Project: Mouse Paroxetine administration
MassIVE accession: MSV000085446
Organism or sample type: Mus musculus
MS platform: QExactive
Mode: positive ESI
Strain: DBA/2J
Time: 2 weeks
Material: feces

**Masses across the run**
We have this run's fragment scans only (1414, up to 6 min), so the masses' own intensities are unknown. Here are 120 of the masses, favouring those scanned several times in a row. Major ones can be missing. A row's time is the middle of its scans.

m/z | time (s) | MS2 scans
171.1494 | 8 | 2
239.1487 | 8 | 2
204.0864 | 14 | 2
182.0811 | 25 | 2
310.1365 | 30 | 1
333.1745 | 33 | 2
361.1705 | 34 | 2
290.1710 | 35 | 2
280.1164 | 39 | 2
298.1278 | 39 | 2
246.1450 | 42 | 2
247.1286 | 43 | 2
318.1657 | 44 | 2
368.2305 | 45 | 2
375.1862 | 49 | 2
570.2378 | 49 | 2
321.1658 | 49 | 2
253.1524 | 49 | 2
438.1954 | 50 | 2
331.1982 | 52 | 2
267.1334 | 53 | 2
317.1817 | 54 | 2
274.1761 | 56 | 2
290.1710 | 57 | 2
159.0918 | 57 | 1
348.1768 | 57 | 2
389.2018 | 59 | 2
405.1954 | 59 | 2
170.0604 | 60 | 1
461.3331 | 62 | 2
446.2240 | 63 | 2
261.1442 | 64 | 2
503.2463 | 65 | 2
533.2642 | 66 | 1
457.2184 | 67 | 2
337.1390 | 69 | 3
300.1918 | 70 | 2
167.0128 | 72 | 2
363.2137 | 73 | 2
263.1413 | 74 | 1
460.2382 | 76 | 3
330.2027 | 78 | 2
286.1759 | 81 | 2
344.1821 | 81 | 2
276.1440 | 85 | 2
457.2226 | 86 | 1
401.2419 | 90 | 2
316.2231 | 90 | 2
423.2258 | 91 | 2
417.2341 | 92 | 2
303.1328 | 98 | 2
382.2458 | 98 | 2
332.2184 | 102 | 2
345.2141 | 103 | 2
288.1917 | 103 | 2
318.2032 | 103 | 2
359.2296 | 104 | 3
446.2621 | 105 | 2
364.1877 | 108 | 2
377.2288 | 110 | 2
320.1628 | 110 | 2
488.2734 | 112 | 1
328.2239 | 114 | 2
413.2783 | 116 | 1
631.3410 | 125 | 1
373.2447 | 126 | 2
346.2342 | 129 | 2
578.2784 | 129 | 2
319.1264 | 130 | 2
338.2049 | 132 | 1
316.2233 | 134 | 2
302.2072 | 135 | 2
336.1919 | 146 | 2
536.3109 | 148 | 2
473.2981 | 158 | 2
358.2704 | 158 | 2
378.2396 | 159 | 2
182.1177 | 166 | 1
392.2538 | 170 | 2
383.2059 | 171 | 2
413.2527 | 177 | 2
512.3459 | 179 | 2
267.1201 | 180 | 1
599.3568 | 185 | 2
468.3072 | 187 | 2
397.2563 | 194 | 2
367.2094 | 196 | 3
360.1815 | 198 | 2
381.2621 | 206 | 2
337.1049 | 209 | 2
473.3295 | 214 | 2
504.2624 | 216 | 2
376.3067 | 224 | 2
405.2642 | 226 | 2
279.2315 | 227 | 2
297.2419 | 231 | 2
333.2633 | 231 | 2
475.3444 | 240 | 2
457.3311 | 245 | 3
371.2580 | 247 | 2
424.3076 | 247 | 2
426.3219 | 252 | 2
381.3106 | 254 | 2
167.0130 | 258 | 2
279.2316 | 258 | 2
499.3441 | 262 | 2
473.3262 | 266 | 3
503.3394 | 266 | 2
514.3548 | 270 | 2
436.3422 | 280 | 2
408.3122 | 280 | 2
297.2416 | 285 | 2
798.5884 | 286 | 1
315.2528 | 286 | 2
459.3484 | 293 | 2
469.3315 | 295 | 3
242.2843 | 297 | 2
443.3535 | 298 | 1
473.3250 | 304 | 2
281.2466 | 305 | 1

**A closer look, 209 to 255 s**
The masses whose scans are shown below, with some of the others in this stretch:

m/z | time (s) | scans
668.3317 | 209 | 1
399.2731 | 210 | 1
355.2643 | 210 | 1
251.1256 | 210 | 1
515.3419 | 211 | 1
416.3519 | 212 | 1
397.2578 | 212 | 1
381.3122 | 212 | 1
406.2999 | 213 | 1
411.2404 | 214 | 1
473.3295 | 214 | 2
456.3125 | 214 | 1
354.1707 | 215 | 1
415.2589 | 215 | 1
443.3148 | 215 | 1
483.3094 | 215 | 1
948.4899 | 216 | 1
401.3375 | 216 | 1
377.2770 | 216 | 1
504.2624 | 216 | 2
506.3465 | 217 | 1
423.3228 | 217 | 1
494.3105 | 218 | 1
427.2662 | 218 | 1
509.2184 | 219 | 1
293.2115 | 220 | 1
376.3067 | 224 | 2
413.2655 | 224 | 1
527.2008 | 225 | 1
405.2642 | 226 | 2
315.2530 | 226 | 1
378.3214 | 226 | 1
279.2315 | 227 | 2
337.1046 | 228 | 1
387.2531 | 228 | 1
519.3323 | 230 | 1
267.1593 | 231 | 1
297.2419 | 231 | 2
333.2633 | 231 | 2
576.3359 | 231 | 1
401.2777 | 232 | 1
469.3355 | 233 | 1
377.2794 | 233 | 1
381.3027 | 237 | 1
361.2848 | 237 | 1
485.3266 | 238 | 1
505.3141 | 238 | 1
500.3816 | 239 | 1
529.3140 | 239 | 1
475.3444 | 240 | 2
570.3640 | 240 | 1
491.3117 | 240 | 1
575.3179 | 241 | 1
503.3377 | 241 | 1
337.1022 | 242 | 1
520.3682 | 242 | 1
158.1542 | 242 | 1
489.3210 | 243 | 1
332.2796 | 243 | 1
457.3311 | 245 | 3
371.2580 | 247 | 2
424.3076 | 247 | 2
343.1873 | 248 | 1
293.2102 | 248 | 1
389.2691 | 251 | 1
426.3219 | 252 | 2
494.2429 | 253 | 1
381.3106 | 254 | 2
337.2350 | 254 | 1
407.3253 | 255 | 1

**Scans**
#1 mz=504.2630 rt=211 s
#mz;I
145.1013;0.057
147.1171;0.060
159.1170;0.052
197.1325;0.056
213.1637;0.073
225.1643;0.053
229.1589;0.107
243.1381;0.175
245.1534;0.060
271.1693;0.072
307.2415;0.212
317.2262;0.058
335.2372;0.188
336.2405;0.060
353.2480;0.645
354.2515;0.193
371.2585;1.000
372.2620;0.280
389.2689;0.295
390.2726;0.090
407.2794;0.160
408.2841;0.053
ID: Composition C24H42NO8S+; not identified further.

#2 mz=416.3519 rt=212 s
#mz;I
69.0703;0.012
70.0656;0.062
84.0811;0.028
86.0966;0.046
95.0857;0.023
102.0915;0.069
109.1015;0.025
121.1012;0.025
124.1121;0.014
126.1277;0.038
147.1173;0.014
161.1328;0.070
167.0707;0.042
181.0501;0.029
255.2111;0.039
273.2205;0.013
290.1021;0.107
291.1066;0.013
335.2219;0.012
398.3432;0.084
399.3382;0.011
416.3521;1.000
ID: Composition C27H46NO2+; not identified further. Confidence 1.00. Likely class: Steroids and steroid derivatives.
Peak formulas, by exact mass: 69.0703 = C5H9+; 70.0656 = C4H8N+; 84.0811 = C5H10N+; 86.0966 = C5H12N+; 95.0857 = C7H11+; 102.0915 = C5H12NO+; 109.1015 = C8H13+; 121.1012 = C9H13+; 124.1121 = C8H14N+; 126.1277 = C8H16N+; 147.1173 = C11H15+; 161.1328 = C12H17+; 255.2111 = C19H27+ (C8H19NO2 lost); 273.2205 = C19H29O+ (C8H17NO lost); 398.3432 = C27H44NO+ (H2O lost); 416.3521 = C27H46NO2+ (precursor)

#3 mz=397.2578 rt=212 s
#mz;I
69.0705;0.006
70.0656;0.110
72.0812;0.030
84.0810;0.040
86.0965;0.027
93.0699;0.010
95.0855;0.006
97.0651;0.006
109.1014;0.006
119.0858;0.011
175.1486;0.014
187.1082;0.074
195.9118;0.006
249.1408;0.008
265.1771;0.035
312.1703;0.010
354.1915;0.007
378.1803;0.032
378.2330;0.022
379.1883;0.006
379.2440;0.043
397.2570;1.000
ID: Fragments with one fitting formula: 119.0858 C9H11+, 109.1014 C8H13+, 95.0855 C7H11+, 93.0699 C7H9+, 86.0965 C5H12N+, 84.0810 C5H10N+, 72.0812 C4H10N+, 70.0656 C4H8N+, 69.0705 C5H9+. Commonly read as 86.0965 (leucine or isoleucine immonium), 84.0810 (lysine or pipecolate immonium), 70.0656 (proline immonium), though other structures fit. Formula: undetermined. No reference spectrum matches.

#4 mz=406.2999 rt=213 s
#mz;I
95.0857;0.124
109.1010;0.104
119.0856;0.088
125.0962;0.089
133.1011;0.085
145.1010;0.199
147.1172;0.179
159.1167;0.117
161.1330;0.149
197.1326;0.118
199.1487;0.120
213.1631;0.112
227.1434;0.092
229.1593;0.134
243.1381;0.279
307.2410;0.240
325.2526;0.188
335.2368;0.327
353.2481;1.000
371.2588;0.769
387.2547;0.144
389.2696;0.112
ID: Fragments with one fitting formula: 161.1330 C12H17+, 159.1167 C12H15+, 147.1172 C11H15+, 145.1010 C11H13+, 133.1011 C10H13+, 119.0856 C9H11+, 109.1010 C8H13+, 95.0857 C7H11+. Formula: undetermined. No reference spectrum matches.

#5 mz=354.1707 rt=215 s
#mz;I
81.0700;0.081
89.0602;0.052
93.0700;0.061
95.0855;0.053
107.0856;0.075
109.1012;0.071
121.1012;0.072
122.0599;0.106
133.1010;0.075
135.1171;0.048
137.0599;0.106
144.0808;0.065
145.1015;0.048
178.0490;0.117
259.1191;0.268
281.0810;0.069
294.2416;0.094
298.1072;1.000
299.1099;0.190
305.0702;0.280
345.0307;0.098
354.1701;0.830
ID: Mass differences fit C4H8 to 298.1072. Fragments with one fitting formula: 144.0808 C10H10N+, 133.1010 C10H13+, 121.1012 C9H13+, 109.1012 C8H13+, 107.0856 C8H11+, 95.0855 C7H11+, 93.0700 C7H9+, 89.0602 C4H9O2+, 81.0700 C6H9+. Tentative formulas, best first: C21H24NO4+ 0.38. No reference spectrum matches.

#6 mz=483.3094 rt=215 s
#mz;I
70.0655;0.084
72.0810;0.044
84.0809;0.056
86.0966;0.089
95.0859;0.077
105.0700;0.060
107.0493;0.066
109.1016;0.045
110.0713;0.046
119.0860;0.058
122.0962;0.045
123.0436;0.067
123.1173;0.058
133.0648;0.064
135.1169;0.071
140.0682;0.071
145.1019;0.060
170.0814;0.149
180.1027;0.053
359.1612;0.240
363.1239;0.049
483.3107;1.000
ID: Fragments with one fitting formula: 145.1019 C11H13+, 135.1169 C10H15+, 123.1173 C9H15+, 122.0962 C8H12N+, 119.0860 C9H11+, 109.1016 C8H13+, 105.0700 C8H9+, 95.0859 C7H11+, 86.0966 C5H12N+, 84.0809 C5H10N+, 72.0810 C4H10N+, 70.0655 C4H8N+. Commonly read as 86.0966 (leucine or isoleucine immonium), 84.0809 (lysine or pipecolate immonium), 70.0655 (proline immonium), though other structures fit. Formula: undetermined. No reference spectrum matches.

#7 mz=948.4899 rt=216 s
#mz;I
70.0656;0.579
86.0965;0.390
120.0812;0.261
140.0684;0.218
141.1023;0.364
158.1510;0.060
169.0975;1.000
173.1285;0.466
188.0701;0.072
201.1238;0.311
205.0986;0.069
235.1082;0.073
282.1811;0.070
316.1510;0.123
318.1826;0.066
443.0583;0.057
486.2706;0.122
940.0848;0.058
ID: C47H66N9O12+; most likely C47H65N9O12 as [M+H]+. No structure assigned. Confidence 0.86.
Peak formulas, by exact mass: 70.0656 = C4H8N+; 86.0965 = C5H12N+; 141.1023 = C7H13N2O+; 169.0975 = C8H13N2O2+; 173.1285 = C8H17N2O2+; 188.0701 = C11H10NO2+; 201.1238 = C9H17N2O3+; 205.0986 = C11H13N2O2+; 235.1082 = C12H15N2O3+; 282.1811 = C14H24N3O3+

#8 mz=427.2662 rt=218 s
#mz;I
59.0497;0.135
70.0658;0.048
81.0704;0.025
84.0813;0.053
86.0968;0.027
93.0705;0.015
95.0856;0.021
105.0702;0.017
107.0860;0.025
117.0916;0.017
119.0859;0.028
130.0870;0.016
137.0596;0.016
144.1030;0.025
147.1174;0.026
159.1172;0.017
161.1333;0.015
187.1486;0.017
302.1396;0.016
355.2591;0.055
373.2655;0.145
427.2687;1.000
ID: Fragments with one fitting formula: 161.1333 C12H17+, 159.1172 C12H15+, 147.1174 C11H15+, 144.1030 C7H14NO2+, 130.0870 C6H12NO2+, 119.0859 C9H11+, 117.0916 C6H13O2+, 107.0860 C8H11+, 105.0702 C8H9+, 95.0856 C7H11+, 93.0705 C7H9+, 86.0968 C5H12N+, 84.0813 C5H10N+, 81.0704 C6H9+, 70.0658 C4H8N+, 59.0497 C3H7O+. Commonly read as 86.0968 (leucine or isoleucine immonium), 84.0813 (lysine or pipecolate immonium), 70.0658 (proline immonium), though other structures fit. Formula: undetermined. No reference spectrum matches.

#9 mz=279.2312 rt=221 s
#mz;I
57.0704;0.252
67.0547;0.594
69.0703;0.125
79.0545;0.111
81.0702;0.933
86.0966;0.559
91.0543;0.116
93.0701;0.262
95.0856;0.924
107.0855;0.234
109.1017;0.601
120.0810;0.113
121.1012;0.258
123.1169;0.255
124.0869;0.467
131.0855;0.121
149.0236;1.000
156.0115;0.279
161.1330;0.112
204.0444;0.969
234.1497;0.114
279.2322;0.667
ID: Fragments with one fitting formula: 161.1330 C12H17+, 123.1169 C9H15+, 121.1012 C9H13+, 109.1017 C8H13+, 107.0855 C8H11+, 95.0856 C7H11+, 93.0701 C7H9+, 91.0543 C7H7+, 86.0966 C5H12N+, 81.0702 C6H9+, 79.0545 C6H7+, 69.0703 C5H9+, 67.0547 C5H7+, 57.0704 C4H9+. Commonly read as 86.0966 (leucine or isoleucine immonium), though other structures fit. Formula: undetermined. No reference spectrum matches.

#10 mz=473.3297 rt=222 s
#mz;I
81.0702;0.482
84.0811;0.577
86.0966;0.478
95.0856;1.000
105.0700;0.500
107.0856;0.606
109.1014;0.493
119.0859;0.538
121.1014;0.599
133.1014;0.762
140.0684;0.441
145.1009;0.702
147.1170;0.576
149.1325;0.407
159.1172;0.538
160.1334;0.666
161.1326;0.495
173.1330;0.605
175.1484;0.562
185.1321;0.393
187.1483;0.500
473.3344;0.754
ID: Fragments with one fitting formula: 173.1330 C13H17+, 161.1326 C12H17+, 159.1172 C12H15+, 149.1325 C11H17+, 147.1170 C11H15+, 145.1009 C11H13+, 133.1014 C10H13+, 121.1014 C9H13+, 119.0859 C9H11+, 109.1014 C8H13+, 107.0856 C8H11+, 105.0700 C8H9+, 95.0856 C7H11+, 86.0966 C5H12N+, 84.0811 C5H10N+, 81.0702 C6H9+. Commonly read as 86.0966 (leucine or isoleucine immonium), 84.0811 (lysine or pipecolate immonium), though other structures fit. Formula: undetermined. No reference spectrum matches.

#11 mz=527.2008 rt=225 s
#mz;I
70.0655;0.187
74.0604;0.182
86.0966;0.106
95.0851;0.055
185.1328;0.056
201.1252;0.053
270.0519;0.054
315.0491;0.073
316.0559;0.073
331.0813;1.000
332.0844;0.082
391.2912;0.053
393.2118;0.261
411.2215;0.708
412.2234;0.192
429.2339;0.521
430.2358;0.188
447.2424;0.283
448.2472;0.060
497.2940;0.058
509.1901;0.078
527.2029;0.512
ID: Mass differences fit SO3 to 447.2424. Fragments with one fitting formula: 95.0851 C7H11+, 86.0966 C5H12N+, 74.0604 C3H8NO+, 70.0655 C4H8N+. Commonly read as 70.0655 (proline immonium), though other structures fit. Formula: undetermined. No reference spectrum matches.

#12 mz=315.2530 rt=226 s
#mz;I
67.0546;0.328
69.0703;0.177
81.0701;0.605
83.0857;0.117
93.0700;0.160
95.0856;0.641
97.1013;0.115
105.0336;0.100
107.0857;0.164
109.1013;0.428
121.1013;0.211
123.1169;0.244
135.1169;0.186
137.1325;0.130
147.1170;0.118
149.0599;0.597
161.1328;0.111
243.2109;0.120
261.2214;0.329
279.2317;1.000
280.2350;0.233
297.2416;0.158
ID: A weak lead: FA 18:1;O2, C18H34O4, [M+H]+. Confidence 0.53.
Peak formulas, by exact mass: 67.0546 = C5H7+; 69.0703 = C5H9+; 81.0701 = C6H9+; 83.0857 = C6H11+; 93.0700 = C7H9+; 95.0856 = C7H11+; 97.1013 = C7H13+; 105.0336 = C7H5O+; 107.0857 = C8H11+; 109.1013 = C8H13+; 121.1013 = C9H13+; 123.1169 = C9H15+ (C9H20O4 lost); 135.1169 = C10H15+; 137.1325 = C10H17+ (C8H18O4 lost); 147.1170 = C11H15+; 161.1328 = C12H17+; 243.2109 = C18H27+; 261.2214 = C18H29O+ (3 H2O lost); 279.2317 = C18H31O2+ (2 H2O lost); 297.2416 = C18H33O3+ (H2O lost)

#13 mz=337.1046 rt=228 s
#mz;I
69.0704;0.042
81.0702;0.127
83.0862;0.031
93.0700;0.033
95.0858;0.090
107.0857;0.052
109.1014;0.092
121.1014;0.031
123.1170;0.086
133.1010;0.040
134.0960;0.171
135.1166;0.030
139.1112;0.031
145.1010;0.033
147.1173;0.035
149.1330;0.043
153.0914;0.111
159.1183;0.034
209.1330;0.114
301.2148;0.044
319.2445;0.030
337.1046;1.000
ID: Fragments with one fitting formula: 149.1330 C11H17+, 147.1173 C11H15+, 145.1010 C11H13+, 135.1166 C10H15+, 134.0960 C9H12N+, 133.1010 C10H13+, 123.1170 C9H15+, 121.1014 C9H13+, 109.1014 C8H13+, 107.0857 C8H11+, 95.0858 C7H11+, 93.0700 C7H9+, 83.0862 C6H11+, 81.0702 C6H9+, 69.0704 C5H9+. Formula: undetermined. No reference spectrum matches.

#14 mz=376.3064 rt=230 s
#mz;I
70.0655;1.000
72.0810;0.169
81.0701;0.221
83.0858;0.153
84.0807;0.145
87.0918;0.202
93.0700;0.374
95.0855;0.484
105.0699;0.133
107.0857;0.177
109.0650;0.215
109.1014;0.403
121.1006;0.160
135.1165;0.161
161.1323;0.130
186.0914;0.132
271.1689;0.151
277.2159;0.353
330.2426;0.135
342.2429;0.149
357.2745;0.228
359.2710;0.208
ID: Ion formula probably C20H42NO5+. Another ion of the same compound would help confirm this. Confidence 0.66.
Peak formulas, by exact mass: 81.0701 = C6H9+; 83.0858 = C6H11+; 93.0700 = C7H9+; 95.0855 = C7H11+; 105.0699 = C8H9+; 107.0857 = C8H11+; 109.0650 = C7H9O+; 109.1014 = C8H13+; 121.1006 = C9H13+; 135.1165 = C10H15+; 161.1323 = C12H17+; 277.2159 = C18H29O2+

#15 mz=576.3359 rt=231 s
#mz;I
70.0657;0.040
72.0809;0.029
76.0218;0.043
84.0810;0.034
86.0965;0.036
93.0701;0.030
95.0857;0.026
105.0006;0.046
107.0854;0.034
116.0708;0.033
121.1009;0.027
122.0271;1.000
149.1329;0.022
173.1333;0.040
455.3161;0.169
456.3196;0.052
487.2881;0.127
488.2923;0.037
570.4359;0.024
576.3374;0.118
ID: Tentative formulas, best first: C32H50NO6S+ 0.25. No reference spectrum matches.

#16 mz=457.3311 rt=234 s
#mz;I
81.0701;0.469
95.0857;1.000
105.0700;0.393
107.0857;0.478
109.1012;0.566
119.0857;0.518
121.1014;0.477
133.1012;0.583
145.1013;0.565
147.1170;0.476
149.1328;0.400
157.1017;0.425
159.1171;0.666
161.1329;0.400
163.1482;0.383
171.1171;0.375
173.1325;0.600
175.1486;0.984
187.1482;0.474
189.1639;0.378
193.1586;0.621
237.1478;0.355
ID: Fragments with one fitting formula: 173.1325 C13H17+, 171.1171 C13H15+, 163.1482 C12H19+, 161.1329 C12H17+, 159.1171 C12H15+, 157.1017 C12H13+, 149.1328 C11H17+, 147.1170 C11H15+, 145.1013 C11H13+, 133.1012 C10H13+, 121.1014 C9H13+, 119.0857 C9H11+, 109.1012 C8H13+, 107.0857 C8H11+, 105.0700 C8H9+, 95.0857 C7H11+, 81.0701 C6H9+. Formula: undetermined. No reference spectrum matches.

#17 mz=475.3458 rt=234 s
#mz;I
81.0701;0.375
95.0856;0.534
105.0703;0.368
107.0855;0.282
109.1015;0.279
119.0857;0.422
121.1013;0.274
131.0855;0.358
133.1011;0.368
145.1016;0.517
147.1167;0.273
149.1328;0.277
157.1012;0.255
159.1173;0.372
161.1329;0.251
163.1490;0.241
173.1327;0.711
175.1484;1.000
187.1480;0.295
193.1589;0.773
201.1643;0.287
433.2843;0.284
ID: Fragments with one fitting formula: 173.1327 C13H17+, 163.1490 C12H19+, 161.1329 C12H17+, 159.1173 C12H15+, 157.1012 C12H13+, 149.1328 C11H17+, 147.1167 C11H15+, 145.1016 C11H13+, 133.1011 C10H13+, 131.0855 C10H11+, 121.1013 C9H13+, 119.0857 C9H11+, 109.1015 C8H13+, 107.0855 C8H11+, 105.0703 C8H9+, 95.0856 C7H11+, 81.0701 C6H9+. Formula: undetermined. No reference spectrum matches.

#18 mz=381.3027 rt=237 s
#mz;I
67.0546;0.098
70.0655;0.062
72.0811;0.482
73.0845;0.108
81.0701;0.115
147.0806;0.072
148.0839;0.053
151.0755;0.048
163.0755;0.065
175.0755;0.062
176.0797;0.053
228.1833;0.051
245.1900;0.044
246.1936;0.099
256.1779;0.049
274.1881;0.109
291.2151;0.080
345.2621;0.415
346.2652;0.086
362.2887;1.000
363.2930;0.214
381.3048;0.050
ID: Ion formula probably C22H39N2O3+. What was isolated is the M+2 isotope of that ion.

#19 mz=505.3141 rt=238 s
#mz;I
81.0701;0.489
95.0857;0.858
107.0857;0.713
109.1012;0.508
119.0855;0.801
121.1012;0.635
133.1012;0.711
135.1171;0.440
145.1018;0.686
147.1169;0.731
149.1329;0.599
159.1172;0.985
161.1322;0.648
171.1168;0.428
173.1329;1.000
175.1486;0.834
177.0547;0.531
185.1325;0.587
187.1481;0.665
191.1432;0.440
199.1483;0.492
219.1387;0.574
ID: Fragments with one fitting formula: 173.1329 C13H17+, 171.1168 C13H15+, 161.1322 C12H17+, 159.1172 C12H15+, 149.1329 C11H17+, 147.1169 C11H15+, 145.1018 C11H13+, 135.1171 C10H15+, 133.1012 C10H13+, 121.1012 C9H13+, 119.0855 C9H11+, 109.1012 C8H13+, 107.0857 C8H11+, 95.0857 C7H11+, 81.0701 C6H9+. Formula: undetermined. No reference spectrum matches.

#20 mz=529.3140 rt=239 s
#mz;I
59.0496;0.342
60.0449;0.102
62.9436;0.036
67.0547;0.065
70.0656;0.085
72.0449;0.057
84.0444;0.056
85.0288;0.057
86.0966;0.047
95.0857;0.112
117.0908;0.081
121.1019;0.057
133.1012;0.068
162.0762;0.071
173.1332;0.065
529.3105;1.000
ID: Fragments with one fitting formula: 173.1332 C13H17+, 133.1012 C10H13+, 121.1019 C9H13+, 95.0857 C7H11+, 86.0966 C5H12N+, 85.0288 C4H5O2+, 84.0444 C4H6NO+, 72.0449 C3H6NO+, 70.0656 C4H8N+, 67.0547 C5H7+, 60.0449 C2H6NO+, 59.0496 C3H7O+. Commonly read as 84.0444 (glutamate or glutamine fragment), 70.0656 (proline immonium), though other structures fit. Formula: undetermined. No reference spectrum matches.

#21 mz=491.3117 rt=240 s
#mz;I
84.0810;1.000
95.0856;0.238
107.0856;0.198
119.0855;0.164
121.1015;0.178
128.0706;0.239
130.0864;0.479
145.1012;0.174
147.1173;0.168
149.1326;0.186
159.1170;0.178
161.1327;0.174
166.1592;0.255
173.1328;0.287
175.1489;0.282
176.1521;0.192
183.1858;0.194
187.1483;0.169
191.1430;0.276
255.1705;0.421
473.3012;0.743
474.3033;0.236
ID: C27H43N2O6+; most likely C27H42N2O6 as [M+H]+. No structure assigned. Confidence 0.71.
Peak formulas, by exact mass: 84.0810 = C5H10N+; 95.0856 = C7H11+; 107.0856 = C8H11+; 119.0855 = C9H11+; 121.1015 = C9H13+; 128.0706 = C6H10NO2+; 130.0864 = C6H12NO2+; 145.1012 = C11H13+; 147.1173 = C11H15+; 149.1326 = C11H17+; 159.1170 = C12H15+; 161.1327 = C12H17+; 166.1592 = C11H20N+; 173.1328 = C13H17+; 175.1489 = C13H19+; 183.1858 = C11H23N2+; 187.1483 = C14H19+; 191.1430 = C13H19O+; 255.1705 = C13H23N2O3+; 473.3012 = C27H41N2O5+ (H2O lost)

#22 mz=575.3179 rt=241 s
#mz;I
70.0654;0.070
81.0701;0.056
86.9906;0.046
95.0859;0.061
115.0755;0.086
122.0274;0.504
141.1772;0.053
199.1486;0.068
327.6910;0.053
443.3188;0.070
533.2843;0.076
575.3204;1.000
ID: Fragments with one fitting formula: 95.0859 C7H11+, 81.0701 C6H9+, 70.0654 C4H8N+. Formula: undetermined. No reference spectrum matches.

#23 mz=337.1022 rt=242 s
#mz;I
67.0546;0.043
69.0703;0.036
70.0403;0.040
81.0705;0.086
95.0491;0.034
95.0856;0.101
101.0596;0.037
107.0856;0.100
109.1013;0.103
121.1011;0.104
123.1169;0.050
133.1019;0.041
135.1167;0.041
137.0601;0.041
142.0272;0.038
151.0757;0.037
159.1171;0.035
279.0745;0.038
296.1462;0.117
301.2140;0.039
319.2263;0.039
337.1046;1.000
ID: Ion formula probably C18H18NaO5+. Another ion of the same compound would help confirm this. Confidence 0.57.
Peak formulas, by exact mass: 67.0546 = C5H7+; 69.0703 = C5H9+; 81.0705 = C6H9+; 95.0491 = C6H7O+; 95.0856 = C7H11+; 101.0596 = C5H9O2+; 107.0856 = C8H11+; 109.1013 = C8H13+; 121.1011 = C9H13+; 133.1019 = C10H13+; 135.1167 = C10H15+; 137.0601 = C8H9O2+; 142.0272 = C6H6O4+•; 151.0757 = C9H11O2+ (C9H7NaO3 lost); 159.1171 = C12H15+ (C6H3NaO5 lost); 337.1046 = C18H18NaO5+ (precursor)

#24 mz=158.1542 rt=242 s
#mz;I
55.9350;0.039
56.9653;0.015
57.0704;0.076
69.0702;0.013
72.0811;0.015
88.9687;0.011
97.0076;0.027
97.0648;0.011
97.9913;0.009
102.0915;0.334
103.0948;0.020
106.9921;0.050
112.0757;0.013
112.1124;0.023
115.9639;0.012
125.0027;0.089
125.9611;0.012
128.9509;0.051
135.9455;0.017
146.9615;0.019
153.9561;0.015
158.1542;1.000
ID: C9H20NO+; most likely C9H19NO as [M+H]+. No structure assigned. Confidence 0.87.
Possible structures for C9H19NO [M+H]+ (probability): 0.06 3-methyl-N-(2-methylpropyl)butanamide, CC(C)CNC(=O)CC(C)C; 0.06 N-(2-methylpropyl)pentanamide, CCCCC(=O)NCC(C)C; 0.05 N,N-dibutylformamide, CCCCN(C=O)CCCC; 0.83 not listed
Peak formulas, by exact mass: 57.0704 = C4H9+ (C5H11NO lost); 72.0811 = C4H10N+ (C5H10O lost); 102.0915 = C5H12NO+ (C4H8 lost); 112.1124 = C7H14N+ (C2H6O lost); 158.1542 = C9H20NO+ (precursor)

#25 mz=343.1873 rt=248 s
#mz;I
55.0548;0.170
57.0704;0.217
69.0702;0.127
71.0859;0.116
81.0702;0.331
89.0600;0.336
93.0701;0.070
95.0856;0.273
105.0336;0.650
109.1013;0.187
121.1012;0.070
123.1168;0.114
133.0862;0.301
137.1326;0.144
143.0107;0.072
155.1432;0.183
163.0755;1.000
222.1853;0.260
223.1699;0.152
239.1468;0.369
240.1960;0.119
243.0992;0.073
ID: Ion formula probably C19H28NaO4+. Another ion of the same compound would help confirm this. Confidence 0.61.
Peak formulas, by exact mass: 55.0548 = C4H7+; 57.0704 = C4H9+; 69.0702 = C5H9+; 71.0859 = C5H11+; 81.0702 = C6H9+; 93.0701 = C7H9+; 95.0856 = C7H11+; 105.0336 = C7H5O+; 109.1013 = C8H13+; 121.1012 = C9H13+; 123.1168 = C9H15+; 137.1326 = C10H17+; 143.0107 = C7H4NaO2+; 155.1432 = C10H19O+ (C9H9NaO3 lost); 163.0755 = C10H11O2+ (C9H17NaO2 lost); 223.1699 = C14H23O2+ (C5H5NaO2 lost); 243.0992 = C13H16NaO3+ (C6H12O lost)

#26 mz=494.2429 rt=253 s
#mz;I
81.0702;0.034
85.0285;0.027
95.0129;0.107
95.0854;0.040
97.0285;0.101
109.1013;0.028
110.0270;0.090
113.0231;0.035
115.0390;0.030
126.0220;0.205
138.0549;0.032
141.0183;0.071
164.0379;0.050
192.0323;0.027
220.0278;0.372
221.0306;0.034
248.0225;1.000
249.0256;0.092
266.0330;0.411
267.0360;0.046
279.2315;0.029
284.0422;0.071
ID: Fragments with one fitting formula: 95.0129 C5H3O2+. Tentative formulas, best first: C22H40NO9S+ 0.15. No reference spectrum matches.

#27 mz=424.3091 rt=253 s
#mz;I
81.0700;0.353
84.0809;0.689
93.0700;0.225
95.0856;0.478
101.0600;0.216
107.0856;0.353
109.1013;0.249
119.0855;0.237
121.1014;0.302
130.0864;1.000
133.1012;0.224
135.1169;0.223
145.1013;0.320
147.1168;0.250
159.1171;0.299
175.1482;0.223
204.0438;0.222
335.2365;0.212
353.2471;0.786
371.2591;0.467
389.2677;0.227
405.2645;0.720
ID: Fragments with one fitting formula: 159.1171 C12H15+, 147.1168 C11H15+, 145.1013 C11H13+, 135.1169 C10H15+, 133.1012 C10H13+, 121.1014 C9H13+, 119.0855 C9H11+, 109.1013 C8H13+, 107.0856 C8H11+, 95.0856 C7H11+, 93.0700 C7H9+, 84.0809 C5H10N+, 81.0700 C6H9+. Commonly read as 84.0809 (lysine or pipecolate immonium), though other structures fit. Formula: undetermined. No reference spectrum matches.

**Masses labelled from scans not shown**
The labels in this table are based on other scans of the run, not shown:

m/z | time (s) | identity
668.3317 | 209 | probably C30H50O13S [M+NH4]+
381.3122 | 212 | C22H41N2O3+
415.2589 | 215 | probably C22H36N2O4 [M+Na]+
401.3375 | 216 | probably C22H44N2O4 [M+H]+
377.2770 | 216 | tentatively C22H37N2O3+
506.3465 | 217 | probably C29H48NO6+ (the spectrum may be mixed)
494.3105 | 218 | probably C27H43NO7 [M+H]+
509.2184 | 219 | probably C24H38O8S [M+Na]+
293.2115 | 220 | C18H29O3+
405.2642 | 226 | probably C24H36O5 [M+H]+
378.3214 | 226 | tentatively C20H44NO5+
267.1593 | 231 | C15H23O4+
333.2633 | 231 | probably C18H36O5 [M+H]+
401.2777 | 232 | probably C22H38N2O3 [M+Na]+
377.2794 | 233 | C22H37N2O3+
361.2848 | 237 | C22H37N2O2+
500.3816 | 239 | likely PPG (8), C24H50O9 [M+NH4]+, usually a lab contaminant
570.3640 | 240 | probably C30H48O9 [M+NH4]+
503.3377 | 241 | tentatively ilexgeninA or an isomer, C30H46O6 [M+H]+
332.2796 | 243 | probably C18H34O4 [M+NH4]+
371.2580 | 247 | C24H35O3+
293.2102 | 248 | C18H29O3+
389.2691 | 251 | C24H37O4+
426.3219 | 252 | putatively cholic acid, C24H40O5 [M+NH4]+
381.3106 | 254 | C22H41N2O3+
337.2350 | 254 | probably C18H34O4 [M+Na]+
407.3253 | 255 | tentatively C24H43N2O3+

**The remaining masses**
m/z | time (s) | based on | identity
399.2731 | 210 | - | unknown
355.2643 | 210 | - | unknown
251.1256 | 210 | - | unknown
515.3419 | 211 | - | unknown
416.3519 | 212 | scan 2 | C27H46NO2+
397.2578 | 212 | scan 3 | unknown
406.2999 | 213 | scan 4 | unknown
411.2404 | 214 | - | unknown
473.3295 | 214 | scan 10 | unknown
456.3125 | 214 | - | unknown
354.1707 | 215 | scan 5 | unknown
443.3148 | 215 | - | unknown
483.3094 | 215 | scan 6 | unknown
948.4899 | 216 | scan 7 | probably C47H65N9O12 [M+H]+
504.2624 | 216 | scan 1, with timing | probably [M+NH4]+ of the molecule that gives 509.2184 (C24H38O8S)
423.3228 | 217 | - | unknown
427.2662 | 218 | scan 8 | unknown
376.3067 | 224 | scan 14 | tentatively C20H42NO5+
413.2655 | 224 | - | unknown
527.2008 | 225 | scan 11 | unknown
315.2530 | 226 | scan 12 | tentatively FA 18:1;O2, C18H34O4 [M+H]+
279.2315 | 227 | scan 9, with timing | probably [M+H-2H2O]+ of the molecule that gives 315.2530 (tentatively FA 18:1;O2)
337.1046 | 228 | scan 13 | unknown
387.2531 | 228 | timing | probably [M+H-H2O]+ of the molecule that gives 405.2642 (C24H36O5)
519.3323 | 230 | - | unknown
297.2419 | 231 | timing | probably [M+H-2H2O]+ of the molecule that gives 333.2633 (C18H36O5)
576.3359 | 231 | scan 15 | unknown
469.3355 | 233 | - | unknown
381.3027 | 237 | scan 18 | perhaps an isotope peak of C22H39N2O3+
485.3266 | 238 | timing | probably [M+H-H2O]+ of the molecule that gives 503.3377 (tentatively ilexgeninA or an isomer)
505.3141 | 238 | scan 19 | unknown
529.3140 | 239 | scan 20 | unknown
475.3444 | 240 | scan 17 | unknown
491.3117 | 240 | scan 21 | probably C27H42N2O6 [M+H]+
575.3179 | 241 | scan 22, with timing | probably [M+Na]+ of the molecule that gives 570.3640 (C30H48O9)
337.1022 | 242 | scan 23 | tentatively C18H18NaO5+
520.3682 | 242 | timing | probably [M+NH4]+ of the molecule that gives 503.3377 (tentatively ilexgeninA or an isomer)
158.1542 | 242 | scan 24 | probably C9H19NO [M+H]+
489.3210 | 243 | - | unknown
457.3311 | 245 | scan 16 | unknown
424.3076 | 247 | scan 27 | unknown
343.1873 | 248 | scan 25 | tentatively C19H28NaO4+
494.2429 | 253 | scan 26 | unknown

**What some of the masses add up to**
- At 219 s, 2 masses probably come from one molecule, C24H38O8S: 509.2184 [M+Na]+ and 504.2624 [M+NH4]+.
- At 226 s, 2 masses probably come from one molecule, C24H36O5: 405.2642 [M+H]+ and 387.2531 [M+H-H2O]+.
- At 226 s, 2 masses probably come from one molecule, tentatively FA 18:1;O2 (C18H34O4): 315.2530 [M+H]+ and 279.2315 [M+H-2H2O]+.
- At 231 s, 2 masses probably come from one molecule, C18H36O5: 333.2633 [M+H]+ and 297.2419 [M+H-2H2O]+.
- At 240 s, 2 masses probably come from one molecule, C30H48O9: 570.3640 [M+NH4]+ and 575.3179 [M+Na]+.
- At 241 s, 3 masses probably come from one molecule, tentatively ilexgeninA or an isomer (C30H46O6): 503.3377 [M+H]+, 520.3682 [M+NH4]+ and 485.3266 [M+H-H2O]+.